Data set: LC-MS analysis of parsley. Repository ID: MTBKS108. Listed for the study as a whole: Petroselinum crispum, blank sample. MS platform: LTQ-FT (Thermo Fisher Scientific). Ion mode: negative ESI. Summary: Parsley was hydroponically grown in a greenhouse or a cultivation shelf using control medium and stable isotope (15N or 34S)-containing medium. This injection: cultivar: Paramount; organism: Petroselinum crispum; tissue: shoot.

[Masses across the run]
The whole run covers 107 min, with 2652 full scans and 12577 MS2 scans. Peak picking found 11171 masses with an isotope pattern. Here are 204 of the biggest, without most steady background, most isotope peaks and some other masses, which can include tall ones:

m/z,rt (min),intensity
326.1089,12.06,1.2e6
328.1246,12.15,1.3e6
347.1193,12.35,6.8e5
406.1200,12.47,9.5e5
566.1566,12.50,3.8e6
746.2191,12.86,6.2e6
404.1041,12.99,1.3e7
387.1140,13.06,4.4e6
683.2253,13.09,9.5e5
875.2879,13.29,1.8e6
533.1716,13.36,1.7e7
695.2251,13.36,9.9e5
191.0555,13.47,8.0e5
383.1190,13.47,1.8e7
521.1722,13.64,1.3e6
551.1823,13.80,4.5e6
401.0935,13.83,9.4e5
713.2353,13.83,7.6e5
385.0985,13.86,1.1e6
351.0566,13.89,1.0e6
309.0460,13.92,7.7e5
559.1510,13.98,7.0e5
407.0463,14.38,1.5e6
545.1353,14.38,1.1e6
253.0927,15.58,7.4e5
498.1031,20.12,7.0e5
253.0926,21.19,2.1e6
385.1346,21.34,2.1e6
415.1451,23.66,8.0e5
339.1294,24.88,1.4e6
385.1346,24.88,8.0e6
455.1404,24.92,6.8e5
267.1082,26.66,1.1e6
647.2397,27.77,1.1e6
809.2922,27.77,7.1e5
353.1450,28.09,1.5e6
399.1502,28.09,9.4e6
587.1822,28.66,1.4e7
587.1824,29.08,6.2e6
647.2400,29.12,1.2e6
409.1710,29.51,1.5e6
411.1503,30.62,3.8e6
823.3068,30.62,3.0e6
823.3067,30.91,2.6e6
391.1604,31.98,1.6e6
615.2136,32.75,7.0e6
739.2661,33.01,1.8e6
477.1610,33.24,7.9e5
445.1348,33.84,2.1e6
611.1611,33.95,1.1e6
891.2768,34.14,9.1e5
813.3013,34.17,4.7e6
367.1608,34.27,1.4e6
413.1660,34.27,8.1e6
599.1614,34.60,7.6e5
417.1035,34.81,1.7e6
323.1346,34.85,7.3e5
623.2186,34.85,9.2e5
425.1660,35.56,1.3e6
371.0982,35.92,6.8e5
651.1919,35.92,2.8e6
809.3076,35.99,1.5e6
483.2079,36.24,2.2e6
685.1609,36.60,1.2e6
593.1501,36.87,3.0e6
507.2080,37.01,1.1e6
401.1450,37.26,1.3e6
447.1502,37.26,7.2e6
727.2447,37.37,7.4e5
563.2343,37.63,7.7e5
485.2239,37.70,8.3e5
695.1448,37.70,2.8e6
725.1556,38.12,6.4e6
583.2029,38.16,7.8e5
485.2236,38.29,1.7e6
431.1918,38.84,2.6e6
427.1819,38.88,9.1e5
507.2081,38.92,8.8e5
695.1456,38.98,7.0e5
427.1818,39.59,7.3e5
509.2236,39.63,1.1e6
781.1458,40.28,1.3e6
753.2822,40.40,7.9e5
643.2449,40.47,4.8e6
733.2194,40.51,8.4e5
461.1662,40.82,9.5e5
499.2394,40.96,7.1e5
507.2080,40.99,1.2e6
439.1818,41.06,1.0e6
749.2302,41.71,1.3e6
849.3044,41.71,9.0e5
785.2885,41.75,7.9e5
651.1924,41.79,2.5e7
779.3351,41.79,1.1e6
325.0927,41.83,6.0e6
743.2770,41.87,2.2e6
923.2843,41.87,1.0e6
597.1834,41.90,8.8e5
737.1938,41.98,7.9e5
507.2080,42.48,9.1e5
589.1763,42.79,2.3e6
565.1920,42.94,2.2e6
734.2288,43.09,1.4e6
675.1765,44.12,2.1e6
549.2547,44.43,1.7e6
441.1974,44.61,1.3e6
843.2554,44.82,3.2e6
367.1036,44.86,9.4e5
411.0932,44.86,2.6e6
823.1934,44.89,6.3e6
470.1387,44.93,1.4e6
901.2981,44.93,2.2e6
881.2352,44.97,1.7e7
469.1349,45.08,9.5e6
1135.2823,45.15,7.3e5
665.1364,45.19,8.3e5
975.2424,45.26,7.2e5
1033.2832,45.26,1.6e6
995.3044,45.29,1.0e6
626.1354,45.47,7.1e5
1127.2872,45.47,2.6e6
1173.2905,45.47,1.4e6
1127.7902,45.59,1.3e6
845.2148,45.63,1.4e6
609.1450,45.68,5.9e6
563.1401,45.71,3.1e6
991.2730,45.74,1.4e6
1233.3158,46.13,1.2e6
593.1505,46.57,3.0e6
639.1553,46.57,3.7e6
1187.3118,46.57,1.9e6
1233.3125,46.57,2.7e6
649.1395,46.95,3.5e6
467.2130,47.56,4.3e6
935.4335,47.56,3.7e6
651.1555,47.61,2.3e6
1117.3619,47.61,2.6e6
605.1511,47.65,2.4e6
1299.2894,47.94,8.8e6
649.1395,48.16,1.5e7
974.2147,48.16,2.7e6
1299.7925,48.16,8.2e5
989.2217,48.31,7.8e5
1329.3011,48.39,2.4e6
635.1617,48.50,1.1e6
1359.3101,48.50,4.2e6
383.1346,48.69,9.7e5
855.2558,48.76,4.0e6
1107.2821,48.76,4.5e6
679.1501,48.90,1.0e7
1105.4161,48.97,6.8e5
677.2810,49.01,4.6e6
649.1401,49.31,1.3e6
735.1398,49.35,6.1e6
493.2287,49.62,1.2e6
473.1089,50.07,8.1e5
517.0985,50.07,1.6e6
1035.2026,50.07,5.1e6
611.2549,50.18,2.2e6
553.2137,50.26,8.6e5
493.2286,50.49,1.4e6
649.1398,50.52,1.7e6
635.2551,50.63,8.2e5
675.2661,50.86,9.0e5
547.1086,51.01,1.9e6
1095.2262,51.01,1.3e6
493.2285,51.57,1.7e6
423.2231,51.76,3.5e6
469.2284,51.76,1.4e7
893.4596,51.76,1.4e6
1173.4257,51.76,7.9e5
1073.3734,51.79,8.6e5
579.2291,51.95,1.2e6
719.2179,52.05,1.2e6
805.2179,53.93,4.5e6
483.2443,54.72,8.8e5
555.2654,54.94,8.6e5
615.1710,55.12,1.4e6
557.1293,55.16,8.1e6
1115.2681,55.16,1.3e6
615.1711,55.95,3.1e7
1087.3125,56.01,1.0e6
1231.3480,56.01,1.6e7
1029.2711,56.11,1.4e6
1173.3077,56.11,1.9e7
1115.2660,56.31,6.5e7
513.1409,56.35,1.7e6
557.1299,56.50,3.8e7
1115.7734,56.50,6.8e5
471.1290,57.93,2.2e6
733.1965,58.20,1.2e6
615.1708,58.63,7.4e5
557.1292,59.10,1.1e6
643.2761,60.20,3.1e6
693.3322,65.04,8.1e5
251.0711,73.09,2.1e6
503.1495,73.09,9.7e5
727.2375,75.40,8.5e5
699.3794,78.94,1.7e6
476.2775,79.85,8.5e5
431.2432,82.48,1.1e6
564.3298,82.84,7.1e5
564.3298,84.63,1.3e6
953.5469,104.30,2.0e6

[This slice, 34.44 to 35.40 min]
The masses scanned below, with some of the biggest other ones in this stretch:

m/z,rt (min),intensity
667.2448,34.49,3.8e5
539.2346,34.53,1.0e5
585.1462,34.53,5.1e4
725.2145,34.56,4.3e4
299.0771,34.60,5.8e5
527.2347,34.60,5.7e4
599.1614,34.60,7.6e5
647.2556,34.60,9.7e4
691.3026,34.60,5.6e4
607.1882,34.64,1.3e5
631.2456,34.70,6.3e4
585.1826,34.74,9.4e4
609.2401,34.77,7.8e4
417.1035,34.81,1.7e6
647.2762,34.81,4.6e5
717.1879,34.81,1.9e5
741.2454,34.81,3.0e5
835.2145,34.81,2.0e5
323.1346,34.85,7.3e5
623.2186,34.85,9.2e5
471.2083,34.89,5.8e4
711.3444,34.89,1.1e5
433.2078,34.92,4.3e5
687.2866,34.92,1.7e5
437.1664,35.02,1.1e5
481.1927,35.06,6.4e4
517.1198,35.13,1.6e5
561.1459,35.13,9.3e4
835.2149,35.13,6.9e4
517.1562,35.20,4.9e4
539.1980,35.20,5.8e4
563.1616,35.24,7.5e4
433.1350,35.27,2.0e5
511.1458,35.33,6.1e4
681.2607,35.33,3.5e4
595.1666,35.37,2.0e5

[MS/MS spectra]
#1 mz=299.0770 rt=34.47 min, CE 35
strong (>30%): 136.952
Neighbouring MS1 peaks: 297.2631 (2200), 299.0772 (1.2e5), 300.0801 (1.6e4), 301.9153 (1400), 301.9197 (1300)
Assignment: Tentative composition C13H15O8-. A better scan would help confirm this. Much of the strong signal is not assigned to this ion.

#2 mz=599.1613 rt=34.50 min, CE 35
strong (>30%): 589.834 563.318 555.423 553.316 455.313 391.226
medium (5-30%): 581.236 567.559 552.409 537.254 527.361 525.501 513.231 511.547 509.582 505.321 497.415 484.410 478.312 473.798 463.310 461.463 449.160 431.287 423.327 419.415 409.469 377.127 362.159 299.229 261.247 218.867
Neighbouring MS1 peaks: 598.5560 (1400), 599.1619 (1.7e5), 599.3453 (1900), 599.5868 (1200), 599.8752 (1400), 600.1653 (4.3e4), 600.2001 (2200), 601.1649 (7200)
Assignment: Tentative composition C26H31O16-. Much of the strong signal is not assigned to this ion.

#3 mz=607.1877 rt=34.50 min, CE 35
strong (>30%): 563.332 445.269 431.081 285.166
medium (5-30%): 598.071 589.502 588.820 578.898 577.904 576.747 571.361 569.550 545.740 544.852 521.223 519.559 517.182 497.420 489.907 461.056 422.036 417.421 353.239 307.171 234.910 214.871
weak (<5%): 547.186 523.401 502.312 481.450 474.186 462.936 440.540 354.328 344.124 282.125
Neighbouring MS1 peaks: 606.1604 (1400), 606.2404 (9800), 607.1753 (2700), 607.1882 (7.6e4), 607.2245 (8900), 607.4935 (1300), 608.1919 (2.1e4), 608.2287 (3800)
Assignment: Tentative composition C25H35O17-. Much of the strong signal is not assigned to this ion.

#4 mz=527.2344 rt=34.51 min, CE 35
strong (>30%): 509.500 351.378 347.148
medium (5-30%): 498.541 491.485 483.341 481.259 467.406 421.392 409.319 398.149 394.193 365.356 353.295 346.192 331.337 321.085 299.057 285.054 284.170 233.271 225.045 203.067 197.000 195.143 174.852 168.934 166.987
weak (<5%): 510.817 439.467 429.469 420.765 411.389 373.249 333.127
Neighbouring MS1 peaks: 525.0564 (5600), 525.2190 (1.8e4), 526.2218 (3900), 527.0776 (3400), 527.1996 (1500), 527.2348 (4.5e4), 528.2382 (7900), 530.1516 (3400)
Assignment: Tentative composition C22H39O14-. A better scan would help confirm this. Much of the strong signal is not assigned to this ion.

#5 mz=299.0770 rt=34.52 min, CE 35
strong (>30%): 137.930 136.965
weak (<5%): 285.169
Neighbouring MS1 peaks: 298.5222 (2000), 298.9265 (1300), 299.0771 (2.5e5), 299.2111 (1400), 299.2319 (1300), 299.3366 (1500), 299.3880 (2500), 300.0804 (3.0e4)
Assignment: Tentative composition C13H15O8-. A better scan would help confirm this. Much of the strong signal is not assigned to this ion.

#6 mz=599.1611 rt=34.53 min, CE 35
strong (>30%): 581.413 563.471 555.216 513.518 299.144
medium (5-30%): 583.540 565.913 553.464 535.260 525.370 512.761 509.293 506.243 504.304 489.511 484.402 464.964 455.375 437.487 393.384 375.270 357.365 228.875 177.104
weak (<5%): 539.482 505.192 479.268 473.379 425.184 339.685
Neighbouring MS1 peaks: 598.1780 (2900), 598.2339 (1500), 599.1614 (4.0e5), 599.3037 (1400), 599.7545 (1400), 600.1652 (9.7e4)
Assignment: Tentative composition C26H31O16-. Much of the strong signal is not assigned to this ion.

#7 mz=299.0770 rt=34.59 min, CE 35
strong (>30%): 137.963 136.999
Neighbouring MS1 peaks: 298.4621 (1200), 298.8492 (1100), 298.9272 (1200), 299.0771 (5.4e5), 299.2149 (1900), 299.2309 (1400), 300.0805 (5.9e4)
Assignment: Tentative composition C13H15O8-. A better scan would help confirm this. Much of the strong signal is not assigned to this ion.

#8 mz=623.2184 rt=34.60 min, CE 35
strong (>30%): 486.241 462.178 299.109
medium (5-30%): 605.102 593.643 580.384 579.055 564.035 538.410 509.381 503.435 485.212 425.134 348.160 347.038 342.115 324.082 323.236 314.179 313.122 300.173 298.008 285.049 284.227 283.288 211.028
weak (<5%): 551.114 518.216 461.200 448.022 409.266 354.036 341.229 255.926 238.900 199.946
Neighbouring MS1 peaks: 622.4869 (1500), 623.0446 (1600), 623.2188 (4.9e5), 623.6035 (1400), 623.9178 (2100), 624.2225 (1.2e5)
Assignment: Candidate ion formulas, none certain: C20H40N4O16P-, score 0.41.

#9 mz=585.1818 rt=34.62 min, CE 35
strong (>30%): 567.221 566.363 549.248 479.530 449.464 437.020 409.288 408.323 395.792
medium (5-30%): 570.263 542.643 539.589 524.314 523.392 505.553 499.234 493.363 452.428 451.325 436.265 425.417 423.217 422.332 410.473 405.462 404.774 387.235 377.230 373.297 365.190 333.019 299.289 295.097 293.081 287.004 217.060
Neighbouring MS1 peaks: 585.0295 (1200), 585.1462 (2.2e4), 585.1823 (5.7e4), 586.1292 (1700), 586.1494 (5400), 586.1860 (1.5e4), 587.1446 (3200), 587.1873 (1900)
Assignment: Tentative composition C26H33O15-. Much of the strong signal is not assigned to this ion.

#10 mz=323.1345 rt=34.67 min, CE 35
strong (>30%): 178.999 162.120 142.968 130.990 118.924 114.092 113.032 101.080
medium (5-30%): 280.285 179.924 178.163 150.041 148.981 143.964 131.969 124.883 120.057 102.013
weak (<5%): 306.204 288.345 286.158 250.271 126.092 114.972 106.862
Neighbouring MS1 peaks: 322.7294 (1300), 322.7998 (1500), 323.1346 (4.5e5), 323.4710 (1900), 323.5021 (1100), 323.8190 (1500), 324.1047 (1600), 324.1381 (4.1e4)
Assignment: No annotation.

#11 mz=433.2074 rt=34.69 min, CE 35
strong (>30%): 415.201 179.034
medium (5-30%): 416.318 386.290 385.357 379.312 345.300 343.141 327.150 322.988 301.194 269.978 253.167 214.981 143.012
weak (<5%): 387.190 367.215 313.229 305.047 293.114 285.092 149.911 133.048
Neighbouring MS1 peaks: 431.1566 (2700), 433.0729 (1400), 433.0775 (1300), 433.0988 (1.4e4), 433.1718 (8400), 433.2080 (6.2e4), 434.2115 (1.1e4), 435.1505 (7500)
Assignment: Tentative composition C20H33O10-.

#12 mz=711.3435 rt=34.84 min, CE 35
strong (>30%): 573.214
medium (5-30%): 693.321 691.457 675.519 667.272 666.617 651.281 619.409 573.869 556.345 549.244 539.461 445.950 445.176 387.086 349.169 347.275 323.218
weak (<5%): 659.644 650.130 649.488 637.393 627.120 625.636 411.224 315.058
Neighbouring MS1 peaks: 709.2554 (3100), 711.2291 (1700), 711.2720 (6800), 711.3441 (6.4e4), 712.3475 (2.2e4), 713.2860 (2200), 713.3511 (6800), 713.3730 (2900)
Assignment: Candidate ion formulas, none certain: C45H47N2O6-, score 0.14.

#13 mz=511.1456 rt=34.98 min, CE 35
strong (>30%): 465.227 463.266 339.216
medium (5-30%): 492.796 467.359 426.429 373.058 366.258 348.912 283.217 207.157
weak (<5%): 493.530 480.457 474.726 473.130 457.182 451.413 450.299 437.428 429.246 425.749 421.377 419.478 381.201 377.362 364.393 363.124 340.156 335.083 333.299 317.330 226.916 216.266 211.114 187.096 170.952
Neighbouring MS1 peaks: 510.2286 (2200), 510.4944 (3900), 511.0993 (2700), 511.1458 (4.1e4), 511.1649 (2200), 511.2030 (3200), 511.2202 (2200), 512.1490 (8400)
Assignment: Tentative composition C23H27O13-. Much of the strong signal is not assigned to this ion.

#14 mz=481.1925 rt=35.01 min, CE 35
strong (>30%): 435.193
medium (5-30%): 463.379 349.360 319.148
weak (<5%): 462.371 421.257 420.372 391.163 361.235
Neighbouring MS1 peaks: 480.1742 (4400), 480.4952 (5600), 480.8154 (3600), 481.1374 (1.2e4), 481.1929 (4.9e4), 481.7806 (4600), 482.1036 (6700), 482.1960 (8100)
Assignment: Tentative composition C20H33O13-.

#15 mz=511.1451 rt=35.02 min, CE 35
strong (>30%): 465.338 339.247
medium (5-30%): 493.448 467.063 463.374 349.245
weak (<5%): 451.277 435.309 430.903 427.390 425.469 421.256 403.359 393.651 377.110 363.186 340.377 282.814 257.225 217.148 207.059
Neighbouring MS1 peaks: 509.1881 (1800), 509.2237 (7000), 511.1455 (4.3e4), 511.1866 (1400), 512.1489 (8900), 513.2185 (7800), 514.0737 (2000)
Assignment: Tentative composition C23H27O13-. Much of the strong signal is not assigned to this ion.

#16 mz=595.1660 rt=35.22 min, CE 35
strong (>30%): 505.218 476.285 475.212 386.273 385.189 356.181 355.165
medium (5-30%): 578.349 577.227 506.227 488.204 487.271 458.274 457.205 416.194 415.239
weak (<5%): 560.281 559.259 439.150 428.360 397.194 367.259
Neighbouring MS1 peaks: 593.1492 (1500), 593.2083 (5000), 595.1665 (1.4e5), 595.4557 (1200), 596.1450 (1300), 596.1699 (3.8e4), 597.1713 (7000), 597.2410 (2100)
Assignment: Candidate ion formulas, none certain: C22H36N4O9PS2-, score 0.20.

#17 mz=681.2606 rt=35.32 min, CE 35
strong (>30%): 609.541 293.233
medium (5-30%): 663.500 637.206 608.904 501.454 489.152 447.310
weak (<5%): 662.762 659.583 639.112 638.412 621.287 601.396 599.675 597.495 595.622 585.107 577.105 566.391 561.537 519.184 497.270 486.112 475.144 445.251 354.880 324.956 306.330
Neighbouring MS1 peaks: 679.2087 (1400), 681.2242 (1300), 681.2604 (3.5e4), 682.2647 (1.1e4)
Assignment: Tentative composition C29H45O18-. (p = 0.55).
Peaks: m/z 293.233 C15H33O5-

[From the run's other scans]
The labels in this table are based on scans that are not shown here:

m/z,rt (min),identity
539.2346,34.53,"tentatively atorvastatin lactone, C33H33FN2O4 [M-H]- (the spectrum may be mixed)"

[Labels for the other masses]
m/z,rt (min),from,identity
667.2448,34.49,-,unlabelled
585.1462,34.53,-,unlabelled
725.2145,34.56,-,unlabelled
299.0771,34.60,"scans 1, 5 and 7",tentatively C13H15O8- (the spectrum may be mixed)
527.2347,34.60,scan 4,tentatively C22H39O14- (the spectrum may be mixed)
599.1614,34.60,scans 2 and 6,tentatively C26H31O16- (the spectrum may be mixed)
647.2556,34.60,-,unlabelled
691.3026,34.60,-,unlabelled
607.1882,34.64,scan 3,tentatively C25H35O17- (the spectrum may be mixed)
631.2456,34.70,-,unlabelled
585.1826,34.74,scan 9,tentatively C26H33O15- (the spectrum may be mixed)
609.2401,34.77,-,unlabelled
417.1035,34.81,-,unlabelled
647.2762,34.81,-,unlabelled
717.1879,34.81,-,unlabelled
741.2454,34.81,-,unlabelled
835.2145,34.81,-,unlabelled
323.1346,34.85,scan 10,unlabelled
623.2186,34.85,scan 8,unlabelled
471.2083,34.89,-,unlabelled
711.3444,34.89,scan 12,unlabelled
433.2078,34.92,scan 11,tentatively C20H33O10-
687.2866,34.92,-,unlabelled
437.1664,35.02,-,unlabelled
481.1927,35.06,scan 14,tentatively C20H33O13-
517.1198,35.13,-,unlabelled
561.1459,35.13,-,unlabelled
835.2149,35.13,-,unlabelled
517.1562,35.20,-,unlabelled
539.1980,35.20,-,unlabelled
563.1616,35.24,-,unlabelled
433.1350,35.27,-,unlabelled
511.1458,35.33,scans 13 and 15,tentatively C23H27O13- (the spectrum may be mixed)
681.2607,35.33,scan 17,tentatively C29H45O18-
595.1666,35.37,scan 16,unlabelled